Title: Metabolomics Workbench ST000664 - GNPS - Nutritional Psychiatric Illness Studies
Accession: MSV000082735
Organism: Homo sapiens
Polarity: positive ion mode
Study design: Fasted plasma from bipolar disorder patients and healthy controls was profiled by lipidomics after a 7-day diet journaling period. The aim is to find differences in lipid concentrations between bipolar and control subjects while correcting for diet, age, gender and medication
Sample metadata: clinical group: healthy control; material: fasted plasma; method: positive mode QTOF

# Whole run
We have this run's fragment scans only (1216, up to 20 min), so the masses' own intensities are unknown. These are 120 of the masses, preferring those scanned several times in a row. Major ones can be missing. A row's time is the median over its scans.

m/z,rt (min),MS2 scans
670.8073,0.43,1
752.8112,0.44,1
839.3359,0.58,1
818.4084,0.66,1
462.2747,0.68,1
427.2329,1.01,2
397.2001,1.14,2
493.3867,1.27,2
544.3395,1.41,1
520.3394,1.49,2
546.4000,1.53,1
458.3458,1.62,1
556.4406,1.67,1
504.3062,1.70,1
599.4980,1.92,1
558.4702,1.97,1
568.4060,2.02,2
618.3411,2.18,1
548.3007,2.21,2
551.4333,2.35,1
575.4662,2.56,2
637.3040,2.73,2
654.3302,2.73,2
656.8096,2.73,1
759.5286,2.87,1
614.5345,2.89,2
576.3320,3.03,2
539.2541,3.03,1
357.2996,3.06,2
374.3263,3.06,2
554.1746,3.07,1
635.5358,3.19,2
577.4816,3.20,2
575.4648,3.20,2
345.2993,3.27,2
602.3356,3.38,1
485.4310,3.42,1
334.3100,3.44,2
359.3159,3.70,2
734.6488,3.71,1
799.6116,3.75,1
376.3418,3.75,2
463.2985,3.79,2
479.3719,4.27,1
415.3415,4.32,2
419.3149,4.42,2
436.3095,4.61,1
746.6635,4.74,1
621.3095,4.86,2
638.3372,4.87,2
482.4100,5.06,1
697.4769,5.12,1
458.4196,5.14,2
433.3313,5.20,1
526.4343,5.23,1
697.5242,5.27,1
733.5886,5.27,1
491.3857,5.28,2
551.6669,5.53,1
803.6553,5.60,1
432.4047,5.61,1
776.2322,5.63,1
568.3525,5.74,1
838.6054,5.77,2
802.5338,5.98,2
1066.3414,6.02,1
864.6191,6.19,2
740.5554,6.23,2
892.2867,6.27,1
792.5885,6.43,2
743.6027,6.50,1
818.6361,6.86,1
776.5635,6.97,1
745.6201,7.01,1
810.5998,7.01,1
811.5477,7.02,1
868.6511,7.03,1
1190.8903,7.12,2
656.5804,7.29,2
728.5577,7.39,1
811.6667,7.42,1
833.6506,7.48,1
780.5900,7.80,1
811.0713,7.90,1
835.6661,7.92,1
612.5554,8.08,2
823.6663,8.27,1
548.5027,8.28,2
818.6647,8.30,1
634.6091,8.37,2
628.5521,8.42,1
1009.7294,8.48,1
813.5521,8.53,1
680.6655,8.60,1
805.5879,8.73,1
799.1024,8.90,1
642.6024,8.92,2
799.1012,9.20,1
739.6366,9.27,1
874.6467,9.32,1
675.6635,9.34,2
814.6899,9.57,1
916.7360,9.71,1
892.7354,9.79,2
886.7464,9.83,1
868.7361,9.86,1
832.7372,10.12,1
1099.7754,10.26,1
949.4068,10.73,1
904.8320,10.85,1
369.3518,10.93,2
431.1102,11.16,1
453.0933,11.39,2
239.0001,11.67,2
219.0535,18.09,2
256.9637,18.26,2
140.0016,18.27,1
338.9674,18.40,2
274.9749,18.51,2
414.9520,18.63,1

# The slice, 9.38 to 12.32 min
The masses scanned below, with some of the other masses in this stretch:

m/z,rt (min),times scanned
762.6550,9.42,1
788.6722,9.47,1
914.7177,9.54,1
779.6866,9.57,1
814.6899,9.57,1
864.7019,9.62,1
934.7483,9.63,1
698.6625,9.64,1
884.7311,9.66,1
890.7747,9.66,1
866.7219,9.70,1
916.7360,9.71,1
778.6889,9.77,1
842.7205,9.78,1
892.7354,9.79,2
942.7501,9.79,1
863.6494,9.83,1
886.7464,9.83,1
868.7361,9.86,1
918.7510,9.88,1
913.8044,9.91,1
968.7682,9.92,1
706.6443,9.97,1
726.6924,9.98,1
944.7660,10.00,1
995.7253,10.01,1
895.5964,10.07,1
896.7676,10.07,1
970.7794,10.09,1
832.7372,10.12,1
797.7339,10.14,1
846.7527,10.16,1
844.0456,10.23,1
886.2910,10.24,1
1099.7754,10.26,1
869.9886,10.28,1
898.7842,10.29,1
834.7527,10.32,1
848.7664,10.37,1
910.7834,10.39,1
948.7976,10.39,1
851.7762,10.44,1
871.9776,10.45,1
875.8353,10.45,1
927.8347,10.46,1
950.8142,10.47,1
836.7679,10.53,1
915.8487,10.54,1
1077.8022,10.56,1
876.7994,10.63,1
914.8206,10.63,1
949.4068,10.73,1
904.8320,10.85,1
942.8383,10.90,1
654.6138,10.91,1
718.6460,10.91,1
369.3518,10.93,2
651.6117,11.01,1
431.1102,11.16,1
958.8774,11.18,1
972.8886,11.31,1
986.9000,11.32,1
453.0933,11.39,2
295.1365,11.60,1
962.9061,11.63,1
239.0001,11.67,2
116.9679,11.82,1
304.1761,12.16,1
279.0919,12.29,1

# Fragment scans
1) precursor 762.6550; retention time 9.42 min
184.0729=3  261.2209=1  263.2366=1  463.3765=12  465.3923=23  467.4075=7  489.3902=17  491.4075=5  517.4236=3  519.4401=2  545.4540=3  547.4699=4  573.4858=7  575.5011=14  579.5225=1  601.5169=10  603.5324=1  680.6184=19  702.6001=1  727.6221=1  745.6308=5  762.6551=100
The ion is C47H88NO6+. Confidence 1.00. Class: Glycerolipids.
Peak formulas, by exact mass: 463.3765 C29H51O4+; 465.3923 C29H53O4+; 467.4075 C29H55O4+; 491.4075 C31H55O4+; 517.4236 C33H57O4+; 519.4401 C33H59O4+; 545.4540 C35H61O4+; 547.4699 C35H63O4+; 573.4858 C37H65O4+; 575.5011 C37H67O4+; 601.5169 C39H69O4+; 680.6184 C42H82NO5+ (loss of C5H6O); 702.6001 C44H80NO5+ (loss of C3H8O); 727.6221 C47H83O5+ (loss of H2O + NH3); 745.6308 C47H85O6+ (loss of NH3); 762.6551 C47H88NO6+ (precursor)

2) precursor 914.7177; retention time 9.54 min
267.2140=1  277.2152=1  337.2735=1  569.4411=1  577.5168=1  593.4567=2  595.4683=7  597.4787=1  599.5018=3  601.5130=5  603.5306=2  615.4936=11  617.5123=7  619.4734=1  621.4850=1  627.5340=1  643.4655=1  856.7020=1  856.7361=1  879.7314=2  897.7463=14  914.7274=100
Lipid: TG 56:11 (C59H92O6, [M+NH4]+).
Peak formulas, by exact mass: 277.2152 C18H29O2+; 337.2735 C21H37O3+; 577.5168 C37H69O4+; 593.4567 C39H61O4+; 599.5018 C39H67O4+; 617.5123 C39H69O5+; 619.4734 C41H63O4+; 621.4850 C41H65O4+; 627.5340 C41H71O4+; 914.7274 C59H96NO6+ (precursor)

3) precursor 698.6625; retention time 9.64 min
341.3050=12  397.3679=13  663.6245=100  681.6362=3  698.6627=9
Ion formula probably C43H88NO5+.
Peak formulas, by exact mass: 341.3050 C21H41O3+; 397.3679 C25H49O3+; 663.6245 C43H83O4+ (loss of H2O + NH3); 698.6627 C43H88NO5+ (precursor)

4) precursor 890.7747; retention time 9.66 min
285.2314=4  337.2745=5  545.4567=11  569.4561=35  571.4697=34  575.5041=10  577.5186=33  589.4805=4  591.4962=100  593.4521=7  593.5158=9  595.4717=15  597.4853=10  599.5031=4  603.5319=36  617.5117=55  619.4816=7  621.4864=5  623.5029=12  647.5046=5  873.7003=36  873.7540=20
Likely formula C55H100O7 ([M+NH4]+, ion C55H104NO7+). Confidence 0.96. Class: Glycerolipids.
Peak formulas, by exact mass: 337.2745 C21H37O3+; 545.4567 C35H61O4+; 575.5041 C37H67O4+; 577.5186 C37H69O4+; 589.4805 C37H65O5+; 591.4962 C37H67O5+; 593.5158 C37H69O5+; 603.5319 C39H71O4+; 617.5117 C39H69O5+; 873.7540 C55H101O7+ (loss of NH3)

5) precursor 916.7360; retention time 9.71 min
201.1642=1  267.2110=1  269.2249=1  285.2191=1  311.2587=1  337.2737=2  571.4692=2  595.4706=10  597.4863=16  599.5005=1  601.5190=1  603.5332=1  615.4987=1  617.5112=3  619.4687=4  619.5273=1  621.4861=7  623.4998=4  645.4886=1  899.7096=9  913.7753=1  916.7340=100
Lipid: TG 56:10 (C59H94O6, [M+NH4]+).
Peak formulas, by exact mass: 201.1642 C15H21+; 267.2110 C20H27+; 269.2249 C20H29+; 311.2587 C19H35O3+; 337.2737 C21H37O3+; 571.4692 C37H63O4+; 595.4706 C39H63O4+; 597.4863 C39H65O4+; 599.5005 C39H67O4+; 601.5190 C39H69O4+; 603.5332 C39H71O4+; 615.4987 C39H67O5+; 617.5112 C39H69O5+; 619.4687 C41H63O4+; 619.5273 C39H71O5+; 621.4861 C41H65O4+; 623.4998 C41H67O4+; 645.4886 C43H65O4+; 899.7096 C59H95O6+ (loss of NH3); 916.7340 C59H98NO6+ (precursor)

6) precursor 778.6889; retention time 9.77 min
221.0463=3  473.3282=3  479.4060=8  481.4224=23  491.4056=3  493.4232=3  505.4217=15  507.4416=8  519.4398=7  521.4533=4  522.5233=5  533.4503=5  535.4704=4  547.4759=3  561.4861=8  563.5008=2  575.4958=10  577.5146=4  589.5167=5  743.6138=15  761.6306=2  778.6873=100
The ion is C48H92NO6+. Confidence 1.00. Class: Glycerolipids.
Peak formulas, by exact mass: 481.4224 C30H57O4+; 493.4232 C31H57O4+; 507.4416 C32H59O4+; 519.4398 C33H59O4+; 521.4533 C33H61O4+; 522.5233 C34H68NO2+; 535.4704 C34H63O4+; 547.4759 C35H63O4+; 561.4861 C36H65O4+; 563.5008 C36H67O4+; 589.5167 C38H69O4+; 778.6873 C48H92NO6+ (precursor)

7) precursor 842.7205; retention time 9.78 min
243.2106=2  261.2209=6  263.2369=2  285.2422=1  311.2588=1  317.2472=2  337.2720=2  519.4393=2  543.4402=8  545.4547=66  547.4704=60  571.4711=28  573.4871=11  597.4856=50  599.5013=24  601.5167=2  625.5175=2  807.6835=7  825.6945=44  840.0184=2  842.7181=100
triacylglycerol; TG 50:5; C53H92O6; [M+NH4]+.
Peak formulas, by exact mass: 261.2209 C18H29O+; 543.4402 C35H59O4+; 545.4547 C35H61O4+; 547.4704 C35H63O4+; 571.4711 C37H63O4+; 573.4871 C37H65O4+; 597.4856 C39H65O4+; 599.5013 C39H67O4+; 807.6835 C53H91O5+ (loss of H2O + NH3); 825.6945 C53H93O6+ (loss of NH3); 842.7181 C53H96NO6+ (precursor)

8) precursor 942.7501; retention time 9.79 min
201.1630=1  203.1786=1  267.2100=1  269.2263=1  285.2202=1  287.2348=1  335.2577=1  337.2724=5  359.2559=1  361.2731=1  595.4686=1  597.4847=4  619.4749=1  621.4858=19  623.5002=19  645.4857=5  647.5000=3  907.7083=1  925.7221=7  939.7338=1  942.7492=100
The ion is C61H100NO6+. Confidence 1.00. Class: Glycerolipids.
Peak formulas, by exact mass: 201.1630 C15H21+; 203.1786 C15H23+; 267.2100 C20H27+; 269.2263 C20H29+; 285.2202 C20H29O+; 337.2724 C21H37O3+; 597.4847 C39H65O4+; 621.4858 C41H65O4+; 623.5002 C41H67O4+; 645.4857 C43H65O4+; 647.5000 C43H67O4+; 942.7492 C61H100NO6+ (precursor)

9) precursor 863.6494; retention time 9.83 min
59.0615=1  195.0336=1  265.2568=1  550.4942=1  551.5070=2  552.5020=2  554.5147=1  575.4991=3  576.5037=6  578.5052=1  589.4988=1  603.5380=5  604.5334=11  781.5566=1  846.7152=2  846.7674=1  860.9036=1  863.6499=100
Comes out with scan 7, and together they fit one molecule, C53H92O6, as [M+NH4]+ there and [M+K]+ here. So this ion is probably C53H92KO6+.
Peak formulas, by exact mass: 551.5070 C35H67O4+; 575.4991 C39H68K+; 576.5037 C39H69K+•; 603.5380 C39H71O4+; 604.5334 C41H73K+•; 863.6499 C53H92KO6+ (precursor)

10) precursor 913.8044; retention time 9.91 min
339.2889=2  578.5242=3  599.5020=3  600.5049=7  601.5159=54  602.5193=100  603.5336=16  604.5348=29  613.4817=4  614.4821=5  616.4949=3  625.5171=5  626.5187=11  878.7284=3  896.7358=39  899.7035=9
Ion formula probably C58H106NO6+. What was isolated is the M+1 isotope of that ion.

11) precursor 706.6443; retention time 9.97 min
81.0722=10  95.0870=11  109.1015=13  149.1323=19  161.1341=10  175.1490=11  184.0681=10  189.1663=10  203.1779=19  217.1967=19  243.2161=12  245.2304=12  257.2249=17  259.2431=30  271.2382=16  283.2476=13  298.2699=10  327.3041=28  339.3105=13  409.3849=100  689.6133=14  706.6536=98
Likely formula C48H80O2 ([M+NH4]+, ion C48H84NO2+). A better scan would help confirm this. Confidence 0.76.
Ranked candidates for C48H80O2 [M+NH4]+: CCCCCC=CCC=CCCCCCCCCCC(=O)OC1CCC2(C)C(=CCC3C2CCC2(C)C(C(C)C=CC(C)C(C)C)CCC32)C1, p=0.08; C=C(C)C1CCC2(C)CCC3(C)C(CCC4C5(C)CCC(OC(=O)CCCCCCCC=CCC=CCCCCC)C(C)(C)C5CCC43C)C12, p=0.04; other, p=0.88
Peak formulas, by exact mass: 109.1015 C8H13+; 149.1323 C11H17+; 175.1490 C13H19+; 257.2249 C19H29+; 259.2431 C19H31+; 327.3041 C24H39+; 409.3849 C30H49+; 706.6536 C48H84NO2+ (precursor)

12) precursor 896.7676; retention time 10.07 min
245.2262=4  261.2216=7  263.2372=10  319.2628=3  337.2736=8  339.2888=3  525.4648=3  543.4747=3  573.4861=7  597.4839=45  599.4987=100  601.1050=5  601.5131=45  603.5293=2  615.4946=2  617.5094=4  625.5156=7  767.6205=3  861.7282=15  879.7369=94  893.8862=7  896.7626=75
The ion is best explained as C57H102NO6+.
Peak formulas, by exact mass: 261.2216 C18H29O+; 263.2372 C18H31O+; 337.2736 C21H37O3+; 573.4861 C37H65O4+; 625.5156 C41H69O4+; 861.7282 C57H97O5+ (loss of H2O + NH3); 896.7626 C57H102NO6+ (precursor)

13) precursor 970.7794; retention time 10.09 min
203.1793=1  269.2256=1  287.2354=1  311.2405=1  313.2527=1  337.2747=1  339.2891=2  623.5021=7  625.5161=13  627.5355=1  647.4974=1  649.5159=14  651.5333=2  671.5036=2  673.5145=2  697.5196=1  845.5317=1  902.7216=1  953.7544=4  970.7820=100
Level 3: TG 60:11 | C63H100O6 | [M+NH4]+.
Peak formulas, by exact mass: 203.1793 C15H23+; 269.2256 C20H29+; 313.2527 C22H33O+; 337.2747 C21H37O3+; 339.2891 C21H39O3+; 623.5021 C41H67O4+; 625.5161 C41H69O4+; 627.5355 C41H71O4+; 649.5159 C43H69O4+; 651.5333 C43H71O4+; 671.5036 C45H67O4+; 697.5196 C47H69O4+; 902.7216 C58H96NO6+ (loss of C5H8); 953.7544 C63H101O6+ (loss of NH3); 970.7820 C63H104NO6+ (precursor)

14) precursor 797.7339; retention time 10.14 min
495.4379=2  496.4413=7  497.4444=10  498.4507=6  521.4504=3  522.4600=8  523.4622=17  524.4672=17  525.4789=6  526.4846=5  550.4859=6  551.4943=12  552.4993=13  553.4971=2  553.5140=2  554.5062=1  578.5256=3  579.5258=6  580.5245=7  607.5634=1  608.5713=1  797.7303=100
Ion C48H97N2O6+; neutral C48H93NO6, RDBE 3; structure open.
Peak formulas, by exact mass: 495.4379 C31H59O4+; 498.4507 C30H60NO4+; 521.4504 C28H61N2O6+; 524.4672 C32H62NO4+; 526.4846 C32H64NO4+; 552.4993 C34H66NO4+; 607.5634 C39H75O4+; 797.7303 C48H97N2O6+ (precursor)

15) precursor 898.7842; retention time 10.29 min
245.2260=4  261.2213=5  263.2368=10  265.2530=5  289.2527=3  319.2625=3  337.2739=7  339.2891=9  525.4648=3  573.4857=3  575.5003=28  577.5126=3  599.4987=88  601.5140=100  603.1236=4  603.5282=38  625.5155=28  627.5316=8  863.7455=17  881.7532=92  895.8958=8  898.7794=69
The ion is C57H104NO6+.

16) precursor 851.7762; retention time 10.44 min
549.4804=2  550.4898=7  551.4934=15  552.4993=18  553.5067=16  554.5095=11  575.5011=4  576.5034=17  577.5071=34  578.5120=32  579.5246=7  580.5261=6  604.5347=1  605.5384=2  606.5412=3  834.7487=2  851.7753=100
Ion formula probably C52H103N2O6+. This ion alone may not settle the call. Confidence 0.81.
Peak formulas, by exact mass: 549.4804 C30H65N2O6+; 552.4993 C34H66NO4+; 575.5011 C32H67N2O6+; 577.5071 C36H67NO4+•; 578.5120 C36H68NO4+; 851.7753 C52H103N2O6+ (precursor)

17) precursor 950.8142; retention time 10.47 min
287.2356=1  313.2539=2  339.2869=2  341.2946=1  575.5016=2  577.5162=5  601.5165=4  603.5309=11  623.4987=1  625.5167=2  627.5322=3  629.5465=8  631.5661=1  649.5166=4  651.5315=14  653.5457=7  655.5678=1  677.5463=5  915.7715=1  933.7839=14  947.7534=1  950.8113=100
The ion is C61H108NO6+. Confidence 1.00. Class: Glycerolipids.
Peak formulas, by exact mass: 287.2356 C20H31O+; 313.2539 C22H33O+; 575.5016 C37H67O4+; 577.5162 C37H69O4+; 601.5165 C39H69O4+; 603.5309 C39H71O4+; 625.5167 C41H69O4+; 627.5322 C41H71O4+; 629.5465 C41H73O4+; 631.5661 C41H75O4+; 649.5166 C43H69O4+; 651.5315 C43H71O4+; 677.5463 C45H73O4+; 950.8113 C61H108NO6+ (precursor)

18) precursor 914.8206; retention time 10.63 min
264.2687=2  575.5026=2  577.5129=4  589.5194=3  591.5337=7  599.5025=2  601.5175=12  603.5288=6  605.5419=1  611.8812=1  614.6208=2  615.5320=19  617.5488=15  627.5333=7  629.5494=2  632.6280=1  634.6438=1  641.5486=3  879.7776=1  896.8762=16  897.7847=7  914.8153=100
The ion is C58H108NO6+. Confidence 0.99. Class: Glycerolipids.
Peak formulas, by exact mass: 264.2687 C18H34N+; 575.5026 C37H67O4+; 589.5194 C38H69O4+; 591.5337 C38H71O4+; 599.5025 C39H67O4+; 601.5175 C39H69O4+; 614.6208 C42H80NO+; 615.5320 C40H71O4+; 617.5488 C40H73O4+; 627.5333 C41H71O4+; 629.5494 C41H73O4+; 641.5486 C42H73O4+; 879.7776 C58H103O5+ (loss of H2O + NH3); 914.8153 C58H108NO6+ (precursor)

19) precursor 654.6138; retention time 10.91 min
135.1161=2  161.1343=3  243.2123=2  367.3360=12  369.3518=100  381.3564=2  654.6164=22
[M+NH4]+ of CE 17:1, C44H76O2 (rule-based lipid annotation). The chain is known only by its carbons and double bonds.
Peak formulas, by exact mass: 367.3360 C27H43+; 369.3518 C27H45+; 654.6164 C44H80NO2+ (precursor)

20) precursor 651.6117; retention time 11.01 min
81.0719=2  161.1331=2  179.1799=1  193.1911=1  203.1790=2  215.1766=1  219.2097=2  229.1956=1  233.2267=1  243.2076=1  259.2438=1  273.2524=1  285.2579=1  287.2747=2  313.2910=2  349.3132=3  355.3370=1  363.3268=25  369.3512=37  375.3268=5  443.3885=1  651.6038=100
Tentatively the lipid CE 18:1 (C45H78O2, [M+H]+). Confidence 0.60.
Peak formulas, by exact mass: 161.1331 C12H17+; 203.1790 C15H23+; 219.2097 C16H27+; 287.2747 C21H35+; 313.2910 C23H37+; 363.3268 C24H43O2+; 369.3512 C27H45+; 375.3268 C25H43O2+; 651.6038 C45H79O2+ (precursor)

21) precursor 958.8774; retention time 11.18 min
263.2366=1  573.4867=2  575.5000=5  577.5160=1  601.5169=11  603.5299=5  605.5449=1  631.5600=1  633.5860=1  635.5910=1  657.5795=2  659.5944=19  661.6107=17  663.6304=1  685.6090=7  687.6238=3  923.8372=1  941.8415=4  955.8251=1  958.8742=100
The ion is C61H116NO6+. Confidence 1.00.
Peak formulas, by exact mass: 573.4867 C37H65O4+; 575.5000 C37H67O4+; 577.5160 C37H69O4+; 601.5169 C39H69O4+; 657.5795 C43H77O4+; 659.5944 C43H79O4+; 661.6107 C43H81O4+; 685.6090 C45H81O4+; 923.8372 C61H111O5+ (loss of H2O + NH3); 958.8742 C61H116NO6+ (precursor)

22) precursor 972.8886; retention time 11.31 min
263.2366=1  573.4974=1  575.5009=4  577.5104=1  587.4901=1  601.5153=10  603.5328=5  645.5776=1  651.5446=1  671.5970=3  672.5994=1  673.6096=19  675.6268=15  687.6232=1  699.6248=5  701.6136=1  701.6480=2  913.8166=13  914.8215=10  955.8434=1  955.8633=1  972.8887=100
The ion is C62H118NO6+. Confidence 1.00. Class: Glycerolipids.
Peak formulas, by exact mass: 575.5009 C37H67O4+; 601.5153 C39H69O4+; 603.5328 C39H71O4+; 671.5970 C44H79O4+; 673.6096 C44H81O4+; 675.6268 C44H83O4+; 699.6248 C46H83O4+; 701.6480 C46H85O4+; 913.8166 C59H109O6+ (loss of C3H9N); 914.8215 C58H108NO6+ (loss of C4H10); 955.8633 C62H115O6+ (loss of NH3); 972.8887 C62H118NO6+ (precursor)

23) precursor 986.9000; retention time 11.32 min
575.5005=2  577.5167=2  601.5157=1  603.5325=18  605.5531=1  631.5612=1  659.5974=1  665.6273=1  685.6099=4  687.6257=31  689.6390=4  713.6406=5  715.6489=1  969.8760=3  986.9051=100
Likely formula C63H116O6 ([M+NH4]+, ion C63H120NO6+). Confidence 0.97. Class: Glycerolipids.
Peak formulas, by exact mass: 575.5005 C37H67O4+; 577.5167 C37H69O4+; 603.5325 C39H71O4+; 685.6099 C45H81O4+; 687.6257 C45H83O4+; 713.6406 C47H85O4+; 986.9051 C63H120NO6+ (precursor)

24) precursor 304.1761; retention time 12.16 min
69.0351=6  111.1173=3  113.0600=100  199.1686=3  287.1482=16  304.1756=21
Likely C=C(C)C(=O)OCCOCCOCCOC(=O)C(=C)C (C14H22O6, [M+NH4]+). Confidence 0.79.
Ranked candidates for C14H22O6 [M+NH4]+: C=C(C)C(=O)OCCOCCOCCOC(=O)C(=C)C, p=0.79; other, p=0.21
Peak formulas, by exact mass: 113.0600 C6H9O2+ (*CCOC(=O)C(=C)C); 287.1482 C14H23O6+ (loss of NH3); 304.1756 C14H26NO6+ (precursor)

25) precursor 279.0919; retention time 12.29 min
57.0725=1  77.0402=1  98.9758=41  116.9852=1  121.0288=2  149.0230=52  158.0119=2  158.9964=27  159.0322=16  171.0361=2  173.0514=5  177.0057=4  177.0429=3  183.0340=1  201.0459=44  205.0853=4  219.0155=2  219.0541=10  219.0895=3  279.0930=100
The ion is C18H16OP+. Some main peaks are unassigned, so the spectrum may be mixed.

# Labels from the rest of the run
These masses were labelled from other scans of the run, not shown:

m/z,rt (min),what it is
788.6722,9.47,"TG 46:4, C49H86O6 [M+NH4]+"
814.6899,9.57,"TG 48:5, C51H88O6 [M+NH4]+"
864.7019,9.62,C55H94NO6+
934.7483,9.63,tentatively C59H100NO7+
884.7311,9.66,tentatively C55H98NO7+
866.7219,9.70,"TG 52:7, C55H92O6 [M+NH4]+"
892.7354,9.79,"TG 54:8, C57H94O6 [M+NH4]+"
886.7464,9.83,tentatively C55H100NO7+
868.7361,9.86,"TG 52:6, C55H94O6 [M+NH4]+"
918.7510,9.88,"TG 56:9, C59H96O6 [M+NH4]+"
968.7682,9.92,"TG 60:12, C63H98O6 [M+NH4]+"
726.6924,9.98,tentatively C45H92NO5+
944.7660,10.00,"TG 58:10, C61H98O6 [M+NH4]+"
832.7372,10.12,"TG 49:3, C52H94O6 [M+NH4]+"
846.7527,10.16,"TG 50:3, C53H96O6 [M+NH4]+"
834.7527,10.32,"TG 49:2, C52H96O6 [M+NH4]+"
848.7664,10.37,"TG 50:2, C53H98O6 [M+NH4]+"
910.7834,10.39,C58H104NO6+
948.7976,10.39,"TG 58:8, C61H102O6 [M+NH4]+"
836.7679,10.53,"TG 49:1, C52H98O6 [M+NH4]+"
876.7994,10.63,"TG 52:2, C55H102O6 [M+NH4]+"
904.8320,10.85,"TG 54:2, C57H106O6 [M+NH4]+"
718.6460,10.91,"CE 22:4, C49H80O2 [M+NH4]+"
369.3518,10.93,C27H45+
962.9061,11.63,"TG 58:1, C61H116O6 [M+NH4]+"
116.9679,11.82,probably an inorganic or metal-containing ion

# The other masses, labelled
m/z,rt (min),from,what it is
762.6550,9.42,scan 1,C47H88NO6+
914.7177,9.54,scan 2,"TG 56:11, C59H92O6 [M+NH4]+"
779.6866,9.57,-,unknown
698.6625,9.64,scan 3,tentatively C43H88NO5+
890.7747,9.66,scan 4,probably C55H100O7 [M+NH4]+
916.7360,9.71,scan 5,"TG 56:10, C59H94O6 [M+NH4]+"
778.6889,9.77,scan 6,C48H92NO6+
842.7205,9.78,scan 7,"TG 50:5, C53H92O6 [M+NH4]+"
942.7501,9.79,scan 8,C61H100NO6+
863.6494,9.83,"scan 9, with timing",probably [M+K]+ of the molecule that gives 842.7205 (TG 50:5)
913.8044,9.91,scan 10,perhaps an isotope peak of C58H106NO6+
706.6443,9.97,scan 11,probably C48H80O2 [M+NH4]+
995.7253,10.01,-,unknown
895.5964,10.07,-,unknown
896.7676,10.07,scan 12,C57H102NO6+
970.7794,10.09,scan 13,"TG 60:11, C63H100O6 [M+NH4]+"
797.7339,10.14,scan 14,C48H97N2O6+
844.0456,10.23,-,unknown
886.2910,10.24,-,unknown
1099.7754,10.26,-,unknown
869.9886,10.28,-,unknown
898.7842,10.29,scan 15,probably C57H104NO6+
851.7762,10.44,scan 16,tentatively C52H103N2O6+
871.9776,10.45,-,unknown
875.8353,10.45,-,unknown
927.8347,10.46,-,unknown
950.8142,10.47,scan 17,C61H108NO6+
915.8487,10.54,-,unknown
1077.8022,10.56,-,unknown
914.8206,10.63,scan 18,C58H108NO6+
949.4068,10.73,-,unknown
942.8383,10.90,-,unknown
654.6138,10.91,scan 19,"CE 17:1, C44H76O2 [M+NH4]+"
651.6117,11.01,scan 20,"tentatively CE 18:1, C45H78O2 [M+H]+"
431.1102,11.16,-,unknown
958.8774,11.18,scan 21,C61H116NO6+
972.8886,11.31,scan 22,C62H118NO6+
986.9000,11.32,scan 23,probably C63H116O6 [M+NH4]+
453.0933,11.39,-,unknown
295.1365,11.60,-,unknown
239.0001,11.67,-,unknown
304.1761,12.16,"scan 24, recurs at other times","likely C=C(C)C(=O)OCCOCCOCCOC(=O)C(=C)C, C14H22O6 [M+NH4]+, usually a lab contaminant (perhaps background, or a peak's tail)"
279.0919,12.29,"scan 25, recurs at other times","probably C18H16OP+ (the spectrum may be mixed) (perhaps background, or a peak's tail)"

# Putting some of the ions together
- At 9.78 min, 2 masses probably come from one molecule, TG 50:5 (C53H92O6): 842.7205 [M+NH4]+ and 863.6494 [M+K]+.